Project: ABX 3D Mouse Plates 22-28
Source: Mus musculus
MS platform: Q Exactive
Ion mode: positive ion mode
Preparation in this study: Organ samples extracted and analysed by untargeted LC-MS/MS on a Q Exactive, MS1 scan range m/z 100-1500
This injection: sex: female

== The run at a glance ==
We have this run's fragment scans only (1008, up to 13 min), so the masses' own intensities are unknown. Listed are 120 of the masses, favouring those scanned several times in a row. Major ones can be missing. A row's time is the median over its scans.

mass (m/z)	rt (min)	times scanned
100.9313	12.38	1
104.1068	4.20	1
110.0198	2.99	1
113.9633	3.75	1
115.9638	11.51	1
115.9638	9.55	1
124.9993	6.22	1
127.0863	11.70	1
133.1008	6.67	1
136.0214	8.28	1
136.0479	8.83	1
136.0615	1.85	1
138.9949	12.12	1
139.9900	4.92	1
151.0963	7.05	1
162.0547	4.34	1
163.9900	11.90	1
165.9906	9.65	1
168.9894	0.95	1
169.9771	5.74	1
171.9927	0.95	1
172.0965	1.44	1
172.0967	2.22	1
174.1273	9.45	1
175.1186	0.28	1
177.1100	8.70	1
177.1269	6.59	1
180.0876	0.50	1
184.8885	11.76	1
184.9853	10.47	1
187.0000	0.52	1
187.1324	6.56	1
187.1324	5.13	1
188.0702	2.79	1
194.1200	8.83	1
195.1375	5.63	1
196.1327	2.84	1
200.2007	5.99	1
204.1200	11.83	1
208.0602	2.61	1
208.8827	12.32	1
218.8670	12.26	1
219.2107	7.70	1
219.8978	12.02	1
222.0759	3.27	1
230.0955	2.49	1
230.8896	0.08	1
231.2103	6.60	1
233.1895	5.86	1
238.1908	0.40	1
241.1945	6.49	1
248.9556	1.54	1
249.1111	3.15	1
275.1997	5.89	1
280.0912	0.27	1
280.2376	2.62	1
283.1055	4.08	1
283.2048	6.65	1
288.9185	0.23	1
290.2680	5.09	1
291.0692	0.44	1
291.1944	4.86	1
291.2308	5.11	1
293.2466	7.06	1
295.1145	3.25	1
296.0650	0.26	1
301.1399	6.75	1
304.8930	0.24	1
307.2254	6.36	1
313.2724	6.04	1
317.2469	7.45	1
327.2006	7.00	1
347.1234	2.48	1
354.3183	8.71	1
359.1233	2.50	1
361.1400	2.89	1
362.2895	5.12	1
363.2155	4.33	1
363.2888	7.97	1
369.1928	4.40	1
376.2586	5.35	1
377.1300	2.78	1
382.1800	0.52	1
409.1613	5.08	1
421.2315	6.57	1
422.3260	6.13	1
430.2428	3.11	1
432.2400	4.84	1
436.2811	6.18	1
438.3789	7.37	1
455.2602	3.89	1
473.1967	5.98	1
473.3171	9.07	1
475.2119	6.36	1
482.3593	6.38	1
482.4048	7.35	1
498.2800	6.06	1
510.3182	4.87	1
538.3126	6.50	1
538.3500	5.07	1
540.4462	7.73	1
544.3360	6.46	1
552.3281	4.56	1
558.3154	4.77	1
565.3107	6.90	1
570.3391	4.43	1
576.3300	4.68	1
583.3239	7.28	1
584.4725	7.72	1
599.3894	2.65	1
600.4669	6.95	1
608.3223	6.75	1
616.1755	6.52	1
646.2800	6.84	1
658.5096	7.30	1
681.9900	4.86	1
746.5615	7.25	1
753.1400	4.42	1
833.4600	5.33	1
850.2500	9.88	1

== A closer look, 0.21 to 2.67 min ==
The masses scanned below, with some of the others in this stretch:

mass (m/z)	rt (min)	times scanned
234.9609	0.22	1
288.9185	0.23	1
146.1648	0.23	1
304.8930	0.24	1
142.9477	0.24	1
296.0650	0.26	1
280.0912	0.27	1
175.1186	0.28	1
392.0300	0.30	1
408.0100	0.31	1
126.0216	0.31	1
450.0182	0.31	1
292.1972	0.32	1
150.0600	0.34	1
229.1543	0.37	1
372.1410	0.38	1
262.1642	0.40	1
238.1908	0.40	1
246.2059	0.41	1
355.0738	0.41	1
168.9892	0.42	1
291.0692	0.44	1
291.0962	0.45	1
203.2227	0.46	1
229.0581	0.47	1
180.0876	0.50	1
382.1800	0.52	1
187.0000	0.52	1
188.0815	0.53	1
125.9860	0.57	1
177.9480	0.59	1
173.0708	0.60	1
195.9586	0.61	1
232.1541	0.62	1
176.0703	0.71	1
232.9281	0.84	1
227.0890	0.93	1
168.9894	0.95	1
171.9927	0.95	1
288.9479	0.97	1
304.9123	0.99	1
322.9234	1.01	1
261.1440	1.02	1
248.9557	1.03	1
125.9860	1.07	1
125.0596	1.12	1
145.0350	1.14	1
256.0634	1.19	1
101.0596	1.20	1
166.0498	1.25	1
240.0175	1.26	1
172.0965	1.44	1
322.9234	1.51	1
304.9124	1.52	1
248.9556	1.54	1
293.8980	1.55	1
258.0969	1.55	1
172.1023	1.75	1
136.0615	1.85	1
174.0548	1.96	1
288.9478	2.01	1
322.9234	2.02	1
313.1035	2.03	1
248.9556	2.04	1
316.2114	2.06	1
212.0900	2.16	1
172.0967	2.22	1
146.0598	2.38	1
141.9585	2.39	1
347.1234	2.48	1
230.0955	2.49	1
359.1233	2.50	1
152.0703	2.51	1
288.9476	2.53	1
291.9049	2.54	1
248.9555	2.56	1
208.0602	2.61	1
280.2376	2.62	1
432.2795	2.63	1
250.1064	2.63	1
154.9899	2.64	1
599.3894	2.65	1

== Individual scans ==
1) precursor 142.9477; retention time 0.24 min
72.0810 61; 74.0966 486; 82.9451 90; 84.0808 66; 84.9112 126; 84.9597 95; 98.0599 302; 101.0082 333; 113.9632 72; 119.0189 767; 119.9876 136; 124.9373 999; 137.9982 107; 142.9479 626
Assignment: Losses from the precursor: H2O to 124.9373.

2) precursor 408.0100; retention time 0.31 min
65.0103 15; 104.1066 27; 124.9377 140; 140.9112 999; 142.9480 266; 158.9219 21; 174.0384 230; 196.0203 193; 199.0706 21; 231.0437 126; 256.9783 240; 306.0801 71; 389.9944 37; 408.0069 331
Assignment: Reads as inorganic or metal-containing ion. Estimated probability 0.80.

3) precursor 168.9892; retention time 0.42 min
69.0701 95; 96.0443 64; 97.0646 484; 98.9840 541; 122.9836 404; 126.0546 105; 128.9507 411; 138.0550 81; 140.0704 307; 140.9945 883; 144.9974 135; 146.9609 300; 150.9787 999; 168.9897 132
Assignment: Likely formula C3H5O6P ([M+H]+, ion C3H6O6P+). Estimated probability 0.76.
Peak formulas, by exact mass:
98.9840 H4O4P+ (loss of C3H2O2)
122.9836 C2H4O4P+ (loss of CH2O2)
140.9945 C2H6O5P+ (loss of CO)
150.9787 C3H4O5P+ (loss of H2O)
168.9897 C3H6O6P+ (precursor)
Candidates, with the chance of each:
O=C(CO)C(=O)P(=O)(O)O as [M+H]+ (in silico) 0.04
Phosphoenolpyruvate, C=C(OP(=O)(O)O)C(=O)O as [M+H]+ 0.04
2-phosphoglyceric acid, O=C(O)C(CO)OP(=O)(O)O as [M+H-H2O]+ 0.04
O=CC(C=O)OP(=O)(O)O as [M+H]+ (in silico) 0.03
other 0.85

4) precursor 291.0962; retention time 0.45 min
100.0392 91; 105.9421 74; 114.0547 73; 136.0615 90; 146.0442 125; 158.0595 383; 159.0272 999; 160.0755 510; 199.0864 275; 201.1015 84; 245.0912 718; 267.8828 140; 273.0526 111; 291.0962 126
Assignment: Losses from the precursor: CH2O2 to 245.0912. Small ions: 136.0615 C5H6N5+, 114.0547 C5H8NO2+, 100.0392 C4H6NO2+.

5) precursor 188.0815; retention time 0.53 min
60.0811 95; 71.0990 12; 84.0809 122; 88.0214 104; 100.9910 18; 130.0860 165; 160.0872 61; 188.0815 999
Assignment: Losses from the precursor: CO to 160.0872. Small ions: 84.0809 C5H10N+.

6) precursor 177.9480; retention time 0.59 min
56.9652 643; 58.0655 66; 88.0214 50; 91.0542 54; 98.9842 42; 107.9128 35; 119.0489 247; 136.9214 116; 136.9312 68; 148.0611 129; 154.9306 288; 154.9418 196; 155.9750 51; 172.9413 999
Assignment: Reads as inorganic or metal-containing ion. Estimated probability 0.80.

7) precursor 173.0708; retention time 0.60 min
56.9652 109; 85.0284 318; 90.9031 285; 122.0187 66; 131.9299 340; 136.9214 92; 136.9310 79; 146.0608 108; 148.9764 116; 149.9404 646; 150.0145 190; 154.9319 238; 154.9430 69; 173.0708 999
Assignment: Composition C10H9N2O+; not identified further. May be an in-source fragment. Some main peaks are unassigned, so the spectrum may be mixed.

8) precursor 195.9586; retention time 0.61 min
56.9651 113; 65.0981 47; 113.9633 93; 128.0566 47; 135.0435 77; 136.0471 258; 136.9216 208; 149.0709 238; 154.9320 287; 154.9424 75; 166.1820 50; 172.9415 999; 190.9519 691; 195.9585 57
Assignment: Reads as inorganic or metal-containing ion. Estimated probability 0.80.

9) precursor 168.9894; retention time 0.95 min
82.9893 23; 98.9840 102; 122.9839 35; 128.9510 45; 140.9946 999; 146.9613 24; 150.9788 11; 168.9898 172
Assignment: Likely formula C3H5O6P ([M+H]+, ion C3H6O6P+). Estimated probability 0.80.
Peak formulas, by exact mass:
98.9840 H4O4P+ (loss of C3H2O2)
140.9946 C2H6O5P+ (loss of CO)
168.9898 C3H6O6P+ (precursor)
Candidates for C3H5O6P [M+H]+, with the chance of each:
Phosphonopyruvate, O=C(O)C(=O)CP(=O)(O)O 0.07
Phosphoenolpyruvate, C=C(OP(=O)(O)O)C(=O)O 0.05
2-[formyloxy(hydroxy)phosphoryl]acetic acid, O=COP(=O)(O)CC(=O)O 0.03
other 0.85

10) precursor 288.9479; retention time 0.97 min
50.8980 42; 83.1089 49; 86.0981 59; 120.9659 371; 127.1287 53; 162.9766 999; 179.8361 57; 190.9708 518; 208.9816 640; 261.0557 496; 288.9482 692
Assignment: [M+Na]+ of C3H8O10P2; best candidate, uncertain: 2,3-Bisphosphoglyceric acid, O=C(O)C(COP(=O)(O)O)OP(=O)(O)O. Estimated probability 0.58.
Peak formulas, by exact mass:
162.9766 C2H5NaO5P+
190.9708 C3H5NaO6P+ (loss of H3PO4)
208.9816 C3H7NaO7P+ (loss of HPO3)
288.9482 C3H8NaO10P2+ (precursor)
Candidates for C3H8O10P2 [M+Na]+, with the chance of each:
2,3-Bisphosphoglyceric acid, O=C(O)C(COP(=O)(O)O)OP(=O)(O)O 0.58
1,3-Bisphosphoglyceric acid, O=C(OP(=O)(O)O)C(O)COP(=O)(O)O 0.24
O=C(O)C(O)COP(=O)(O)OP(=O)(O)O 0.04
phosphono 3-hydroxy-2-phosphonooxypropanoate, O=C(OP(=O)(O)O)C(CO)OP(=O)(O)O 0.04
other 0.10

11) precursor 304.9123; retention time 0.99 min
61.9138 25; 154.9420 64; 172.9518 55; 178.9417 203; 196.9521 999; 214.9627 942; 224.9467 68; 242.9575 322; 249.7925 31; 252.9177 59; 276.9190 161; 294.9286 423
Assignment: Reads as inorganic or metal-containing ion. Estimated probability 0.80.

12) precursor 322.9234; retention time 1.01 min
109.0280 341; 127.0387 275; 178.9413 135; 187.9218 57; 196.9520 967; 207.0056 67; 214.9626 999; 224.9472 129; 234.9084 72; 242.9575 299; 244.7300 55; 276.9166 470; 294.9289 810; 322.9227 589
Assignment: Reads as inorganic or metal-containing ion. Estimated probability 0.80.

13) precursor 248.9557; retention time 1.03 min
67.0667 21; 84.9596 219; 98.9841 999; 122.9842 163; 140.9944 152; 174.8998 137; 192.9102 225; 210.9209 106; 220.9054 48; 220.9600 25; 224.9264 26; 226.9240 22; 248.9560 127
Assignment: Best ion formula, uncertain: C3H7O9P2+. Estimated probability 0.69.
Peak formulas, by exact mass:
98.9841 H4O4P+
122.9842 C2H4O4P+
140.9944 C2H6O5P+
248.9560 C3H7O9P2+ (precursor)
Candidates, with the chance of each:
1,3-Bisphosphoglyceric acid, O=C(OP(=O)(O)O)C(O)COP(=O)(O)O as [M+H-H2O]+ 0.08
2,3-Bisphosphoglyceric acid, O=C(O)C(COP(=O)(O)O)OP(=O)(O)O as [M+H-H2O]+ 0.07
2-[hydroxy(phosphonooxy)phosphoryl]oxyprop-2-enoic acid, C=C(OP(=O)(O)OP(=O)(O)O)C(=O)O as [M+H]+ 0.06
C=C(OP(=O)(O)O)C(=O)OP(=O)(O)O as [M+H]+ (in silico) 0.03
phosphono 3-hydroxy-2-phosphonooxypropanoate, O=C(OP(=O)(O)O)C(CO)OP(=O)(O)O as [M+H-H2O]+ 0.03
other 0.73

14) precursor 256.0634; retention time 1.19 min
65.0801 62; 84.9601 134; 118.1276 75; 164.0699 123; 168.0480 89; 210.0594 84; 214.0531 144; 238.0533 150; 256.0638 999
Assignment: Likely formula C11H13NO4S ([M+H]+, ion C11H14NO4S+). Estimated probability 0.77.
Peak formulas, by exact mass:
164.0699 C9H10NO2+ (loss of C2H4O2S)
168.0480 C8H10NOS+ (loss of C3H4O3)
214.0531 C9H12NO3S+ (loss of C2H2O)
238.0533 C11H12NO3S+ (loss of H2O)
256.0638 C11H14NO4S+ (precursor)

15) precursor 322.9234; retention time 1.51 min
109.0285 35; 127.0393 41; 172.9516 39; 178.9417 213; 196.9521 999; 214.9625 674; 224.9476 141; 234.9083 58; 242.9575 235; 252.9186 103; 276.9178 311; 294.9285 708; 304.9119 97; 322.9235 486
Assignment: Reads as inorganic or metal-containing ion. Estimated probability 0.80.

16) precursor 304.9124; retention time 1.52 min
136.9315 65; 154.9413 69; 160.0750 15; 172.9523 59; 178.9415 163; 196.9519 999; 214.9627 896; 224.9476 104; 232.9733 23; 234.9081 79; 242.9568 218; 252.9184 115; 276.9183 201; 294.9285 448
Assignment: Reads as inorganic or metal-containing ion. Estimated probability 0.80.

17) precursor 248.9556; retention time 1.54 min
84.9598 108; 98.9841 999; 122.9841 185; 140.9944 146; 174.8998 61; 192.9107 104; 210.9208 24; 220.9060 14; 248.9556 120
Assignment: Best ion formula, uncertain: C3H7O9P2+. Estimated probability 0.69.
Peak formulas, by exact mass:
98.9841 H4O4P+
122.9841 C2H4O4P+
140.9944 C2H6O5P+
248.9556 C3H7O9P2+ (precursor)
Candidates, with the chance of each:
1,3-Bisphosphoglyceric acid, O=C(OP(=O)(O)O)C(O)COP(=O)(O)O as [M+H-H2O]+ 0.08
2,3-Bisphosphoglyceric acid, O=C(O)C(COP(=O)(O)O)OP(=O)(O)O as [M+H-H2O]+ 0.07
2-[hydroxy(phosphonooxy)phosphoryl]oxyprop-2-enoic acid, C=C(OP(=O)(O)OP(=O)(O)O)C(=O)O as [M+H]+ 0.06
C=C(OP(=O)(O)O)C(=O)OP(=O)(O)O as [M+H]+ (in silico) 0.03
phosphono 3-hydroxy-2-phosphonooxypropanoate, O=C(OP(=O)(O)O)C(CO)OP(=O)(O)O as [M+H-H2O]+ 0.03
other 0.73

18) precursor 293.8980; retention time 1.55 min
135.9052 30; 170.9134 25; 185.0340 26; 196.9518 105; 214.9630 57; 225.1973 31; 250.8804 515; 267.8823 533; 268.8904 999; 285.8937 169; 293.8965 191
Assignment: Reads as inorganic or metal-containing ion. Estimated probability 0.80.

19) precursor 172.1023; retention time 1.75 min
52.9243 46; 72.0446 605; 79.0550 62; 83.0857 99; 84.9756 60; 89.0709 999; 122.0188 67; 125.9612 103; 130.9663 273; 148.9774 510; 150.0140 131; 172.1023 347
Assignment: Not annotated.

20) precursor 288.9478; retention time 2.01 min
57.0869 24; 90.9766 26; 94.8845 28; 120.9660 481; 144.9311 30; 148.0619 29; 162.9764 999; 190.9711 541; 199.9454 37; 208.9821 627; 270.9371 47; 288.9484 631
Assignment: [M+Na]+ of C3H8O10P2; best candidate, uncertain: 2,3-Bisphosphoglyceric acid, O=C(O)C(COP(=O)(O)O)OP(=O)(O)O. Estimated probability 0.60.
Peak formulas, by exact mass:
162.9764 C2H5NaO5P+
190.9711 C3H5NaO6P+ (loss of H3PO4)
208.9821 C3H7NaO7P+ (loss of HPO3)
270.9371 C3H6NaO9P2+ (loss of H2O)
288.9484 C3H8NaO10P2+ (precursor)
Candidates for C3H8O10P2 [M+Na]+, with the chance of each:
2,3-Bisphosphoglyceric acid, O=C(O)C(COP(=O)(O)O)OP(=O)(O)O 0.60
1,3-Bisphosphoglyceric acid, O=C(OP(=O)(O)O)C(O)COP(=O)(O)O 0.24
O=C(O)C(O)COP(=O)(O)OP(=O)(O)O 0.04
phosphono 3-hydroxy-2-phosphonooxypropanoate, O=C(OP(=O)(O)O)C(CO)OP(=O)(O)O 0.04
other 0.08

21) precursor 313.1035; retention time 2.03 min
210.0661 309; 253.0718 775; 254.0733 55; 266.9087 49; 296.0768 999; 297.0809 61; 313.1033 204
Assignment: Best ion formula, uncertain: C14H13N6O3+. Estimated probability 0.70.
Peak formulas, by exact mass:
210.0661 C12H8N3O+
253.0718 C13H9N4O2+ (loss of CH4N2O)
296.0768 C14H10N5O3+ (loss of NH3)
313.1033 C14H13N6O3+ (precursor)

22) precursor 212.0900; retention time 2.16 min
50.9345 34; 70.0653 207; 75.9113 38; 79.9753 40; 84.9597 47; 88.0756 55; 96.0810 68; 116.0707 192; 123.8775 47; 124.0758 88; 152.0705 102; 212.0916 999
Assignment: Small ions: 152.0705 C8H10NO2+, 124.0758 C7H10NO+, 116.0707 C5H10NO2+, 96.0810 C6H10N+, 88.0756 C4H10NO+, 70.0653 C4H8N+.

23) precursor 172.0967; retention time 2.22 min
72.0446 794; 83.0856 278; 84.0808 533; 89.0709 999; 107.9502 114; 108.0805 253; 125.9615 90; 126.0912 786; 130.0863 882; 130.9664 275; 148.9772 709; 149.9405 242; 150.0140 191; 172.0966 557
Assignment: Likely formula C8H13NO3 ([M+H]+, ion C8H14NO3+). Estimated probability 0.83.
Peak formulas, by exact mass:
72.0446 C3H6NO+
83.0856 C6H11+ (loss of C2H3NO3)
84.0808 C5H10N+ (loss of C3H4O3)
108.0805 C7H10N+ (loss of CH2O2 + H2O)
126.0912 C7H12NO+ (loss of CH2O2)
130.0863 C6H12NO2+ (loss of C2H2O)
172.0966 C8H14NO3+ (precursor)

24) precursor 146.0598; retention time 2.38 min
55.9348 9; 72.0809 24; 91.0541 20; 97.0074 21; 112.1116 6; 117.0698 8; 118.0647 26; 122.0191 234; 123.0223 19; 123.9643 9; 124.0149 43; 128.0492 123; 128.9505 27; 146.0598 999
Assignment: Composition C9H8NO+; not identified further.

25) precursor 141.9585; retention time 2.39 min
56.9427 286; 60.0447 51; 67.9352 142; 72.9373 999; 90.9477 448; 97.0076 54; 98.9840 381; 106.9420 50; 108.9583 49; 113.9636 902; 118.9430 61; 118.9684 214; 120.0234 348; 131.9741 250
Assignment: Reads as inorganic or metal-containing ion. Estimated probability 0.80.

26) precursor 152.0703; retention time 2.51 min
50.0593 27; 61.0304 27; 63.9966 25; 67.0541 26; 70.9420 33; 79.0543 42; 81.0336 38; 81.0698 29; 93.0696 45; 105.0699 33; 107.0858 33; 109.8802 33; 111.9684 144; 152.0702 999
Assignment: Composition C8H10NO2+; not identified further.

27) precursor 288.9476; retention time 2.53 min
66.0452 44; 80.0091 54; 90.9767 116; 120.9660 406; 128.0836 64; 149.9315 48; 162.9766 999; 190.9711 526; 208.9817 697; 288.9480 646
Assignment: [M+Na]+ of C3H8O10P2; best candidate, uncertain: 2,3-Bisphosphoglyceric acid, O=C(O)C(COP(=O)(O)O)OP(=O)(O)O. Estimated probability 0.59.
Peak formulas, by exact mass:
162.9766 C2H5NaO5P+
190.9711 C3H5NaO6P+ (loss of H3PO4)
208.9817 C3H7NaO7P+ (loss of HPO3)
288.9480 C3H8NaO10P2+ (precursor)
Candidates for C3H8O10P2 [M+Na]+, with the chance of each:
2,3-Bisphosphoglyceric acid, O=C(O)C(COP(=O)(O)O)OP(=O)(O)O 0.59
1,3-Bisphosphoglyceric acid, O=C(OP(=O)(O)O)C(O)COP(=O)(O)O 0.24
O=C(O)C(O)COP(=O)(O)OP(=O)(O)O 0.04
phosphono 3-hydroxy-2-phosphonooxypropanoate, O=C(OP(=O)(O)O)C(CO)OP(=O)(O)O 0.04
other 0.09

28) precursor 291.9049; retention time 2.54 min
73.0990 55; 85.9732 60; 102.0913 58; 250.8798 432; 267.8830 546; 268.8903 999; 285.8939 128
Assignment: Reads as inorganic or metal-containing ion. Estimated probability 0.80.

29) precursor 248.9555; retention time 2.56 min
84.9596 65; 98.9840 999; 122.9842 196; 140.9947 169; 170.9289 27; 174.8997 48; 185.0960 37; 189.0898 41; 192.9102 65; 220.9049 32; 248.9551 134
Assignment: Best ion formula, uncertain: C3H7O9P2+. Estimated probability 0.69.
Peak formulas, by exact mass:
98.9840 H4O4P+
122.9842 C2H4O4P+
140.9947 C2H6O5P+
248.9551 C3H7O9P2+ (precursor)
Candidates, with the chance of each:
1,3-Bisphosphoglyceric acid, O=C(OP(=O)(O)O)C(O)COP(=O)(O)O as [M+H-H2O]+ 0.08
2,3-Bisphosphoglyceric acid, O=C(O)C(COP(=O)(O)O)OP(=O)(O)O as [M+H-H2O]+ 0.07
2-[hydroxy(phosphonooxy)phosphoryl]oxyprop-2-enoic acid, C=C(OP(=O)(O)OP(=O)(O)O)C(=O)O as [M+H]+ 0.06
C=C(OP(=O)(O)O)C(=O)OP(=O)(O)O as [M+H]+ (in silico) 0.03
phosphono 3-hydroxy-2-phosphonooxypropanoate, O=C(OP(=O)(O)O)C(CO)OP(=O)(O)O as [M+H-H2O]+ 0.03
other 0.73

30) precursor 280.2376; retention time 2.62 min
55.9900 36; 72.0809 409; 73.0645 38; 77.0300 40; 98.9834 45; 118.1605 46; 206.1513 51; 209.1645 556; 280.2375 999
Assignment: Likely formula C16H29N3O ([M+H]+, ion C16H30N3O+). A better scan would help confirm this. Estimated probability 0.85.
Peak formulas, by exact mass:
72.0809 C4H10N+
73.0645 C4H9O+
209.1645 C12H21N2O+ (loss of C4H9N)
280.2375 C16H30N3O+ (precursor)

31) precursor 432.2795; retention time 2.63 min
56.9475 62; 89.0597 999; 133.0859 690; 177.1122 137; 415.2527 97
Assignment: Likely Nonaethylene glycol, OCCOCCOCCOCCOCCOCCOCCOCCOCCO (C18H38O10, [M+NH4]+). Estimated probability 0.88. Class: Organooxygen compounds.
Peak formulas, by exact mass:
89.0597 C4H9O2+
133.0859 C6H13O3+
177.1122 C8H17O4+
415.2527 C18H39O10+ (loss of NH3)
Candidates for C18H38O10 [M+NH4]+, with the chance of each:
Nonaethylene glycol, OCCOCCOCCOCCOCCOCCOCCOCCOCCO 0.88
other 0.12

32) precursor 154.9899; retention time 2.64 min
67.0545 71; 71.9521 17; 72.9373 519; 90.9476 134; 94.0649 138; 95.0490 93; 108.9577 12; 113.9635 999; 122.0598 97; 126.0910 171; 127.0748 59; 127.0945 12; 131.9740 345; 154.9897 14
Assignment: Reads as inorganic or metal-containing ion. Estimated probability 0.80.

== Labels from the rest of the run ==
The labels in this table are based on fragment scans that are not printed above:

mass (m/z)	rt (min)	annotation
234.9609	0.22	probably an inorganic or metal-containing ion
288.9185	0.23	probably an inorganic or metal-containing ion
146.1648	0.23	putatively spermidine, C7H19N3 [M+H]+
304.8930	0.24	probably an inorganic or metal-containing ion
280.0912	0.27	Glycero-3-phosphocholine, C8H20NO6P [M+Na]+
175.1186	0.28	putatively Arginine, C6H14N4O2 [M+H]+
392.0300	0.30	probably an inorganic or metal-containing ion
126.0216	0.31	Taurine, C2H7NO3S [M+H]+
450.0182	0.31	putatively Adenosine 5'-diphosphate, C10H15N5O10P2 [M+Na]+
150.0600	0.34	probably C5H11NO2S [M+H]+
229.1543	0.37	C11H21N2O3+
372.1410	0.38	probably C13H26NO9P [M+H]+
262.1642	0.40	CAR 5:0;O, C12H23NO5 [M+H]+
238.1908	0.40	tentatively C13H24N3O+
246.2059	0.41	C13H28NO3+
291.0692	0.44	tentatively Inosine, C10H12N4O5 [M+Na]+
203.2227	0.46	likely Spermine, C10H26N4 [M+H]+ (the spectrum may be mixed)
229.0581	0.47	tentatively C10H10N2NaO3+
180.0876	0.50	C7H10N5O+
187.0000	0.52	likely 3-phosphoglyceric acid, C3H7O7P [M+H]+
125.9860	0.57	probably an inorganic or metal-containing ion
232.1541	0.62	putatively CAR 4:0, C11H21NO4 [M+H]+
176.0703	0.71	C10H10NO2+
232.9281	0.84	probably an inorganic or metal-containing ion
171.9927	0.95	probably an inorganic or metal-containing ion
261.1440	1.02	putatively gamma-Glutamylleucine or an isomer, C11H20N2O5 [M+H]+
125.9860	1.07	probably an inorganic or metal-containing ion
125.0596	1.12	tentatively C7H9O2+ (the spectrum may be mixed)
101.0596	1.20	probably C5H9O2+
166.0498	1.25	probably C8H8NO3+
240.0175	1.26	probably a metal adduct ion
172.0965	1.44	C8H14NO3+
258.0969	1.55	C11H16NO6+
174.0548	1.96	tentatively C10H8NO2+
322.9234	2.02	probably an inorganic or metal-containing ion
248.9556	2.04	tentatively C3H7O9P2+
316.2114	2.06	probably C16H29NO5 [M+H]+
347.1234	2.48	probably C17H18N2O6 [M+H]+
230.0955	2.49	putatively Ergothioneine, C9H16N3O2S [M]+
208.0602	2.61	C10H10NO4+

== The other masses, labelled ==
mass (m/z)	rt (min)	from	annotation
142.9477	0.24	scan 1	unassigned
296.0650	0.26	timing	probably [M+K]+ of the molecule that gives 280.0912 (Glycero-3-phosphocholine)
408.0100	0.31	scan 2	probably an inorganic or metal-containing ion
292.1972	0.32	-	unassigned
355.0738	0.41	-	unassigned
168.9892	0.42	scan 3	probably C3H5O6P [M+H]+
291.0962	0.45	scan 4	unassigned
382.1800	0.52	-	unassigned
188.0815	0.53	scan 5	unassigned
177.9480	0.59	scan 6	probably an inorganic or metal-containing ion
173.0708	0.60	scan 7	probably C10H9N2O+ (the spectrum may be mixed)
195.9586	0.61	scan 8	probably an inorganic or metal-containing ion
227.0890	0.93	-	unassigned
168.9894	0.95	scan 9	probably C3H5O6P [M+H]+
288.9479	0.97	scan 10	tentatively 2,3-Bisphosphoglyceric acid, C3H8O10P2 [M+Na]+
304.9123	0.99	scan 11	probably an inorganic or metal-containing ion
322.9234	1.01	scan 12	probably an inorganic or metal-containing ion
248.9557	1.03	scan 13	tentatively C3H7O9P2+
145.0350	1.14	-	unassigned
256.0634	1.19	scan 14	probably C11H13NO4S [M+H]+
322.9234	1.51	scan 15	probably an inorganic or metal-containing ion
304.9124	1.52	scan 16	probably an inorganic or metal-containing ion
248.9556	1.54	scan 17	tentatively C3H7O9P2+
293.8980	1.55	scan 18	probably an inorganic or metal-containing ion
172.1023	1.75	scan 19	unassigned
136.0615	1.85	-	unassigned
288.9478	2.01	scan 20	tentatively 2,3-Bisphosphoglyceric acid, C3H8O10P2 [M+Na]+
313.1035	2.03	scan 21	tentatively C14H13N6O3+
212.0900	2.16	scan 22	unassigned
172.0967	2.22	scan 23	probably C8H13NO3 [M+H]+
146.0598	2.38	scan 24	probably C9H8NO+
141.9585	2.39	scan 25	probably an inorganic or metal-containing ion
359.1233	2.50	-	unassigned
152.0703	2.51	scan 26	probably C8H10NO2+
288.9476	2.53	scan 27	tentatively 2,3-Bisphosphoglyceric acid, C3H8O10P2 [M+Na]+
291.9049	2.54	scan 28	probably an inorganic or metal-containing ion
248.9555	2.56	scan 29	tentatively C3H7O9P2+
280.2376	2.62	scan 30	probably C16H29N3O [M+H]+
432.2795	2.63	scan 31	likely Nonaethylene glycol, C18H38O10 [M+NH4]+, usually a lab contaminant
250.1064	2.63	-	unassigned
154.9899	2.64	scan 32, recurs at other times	probably an inorganic or metal-containing ion (perhaps background, or a peak's tail)
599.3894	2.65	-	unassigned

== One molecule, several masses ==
- At 0.27 min, 2 masses probably come from one molecule, Glycero-3-phosphocholine (C8H20NO6P): 280.0912 [M+Na]+ and 296.0650 [M+K]+.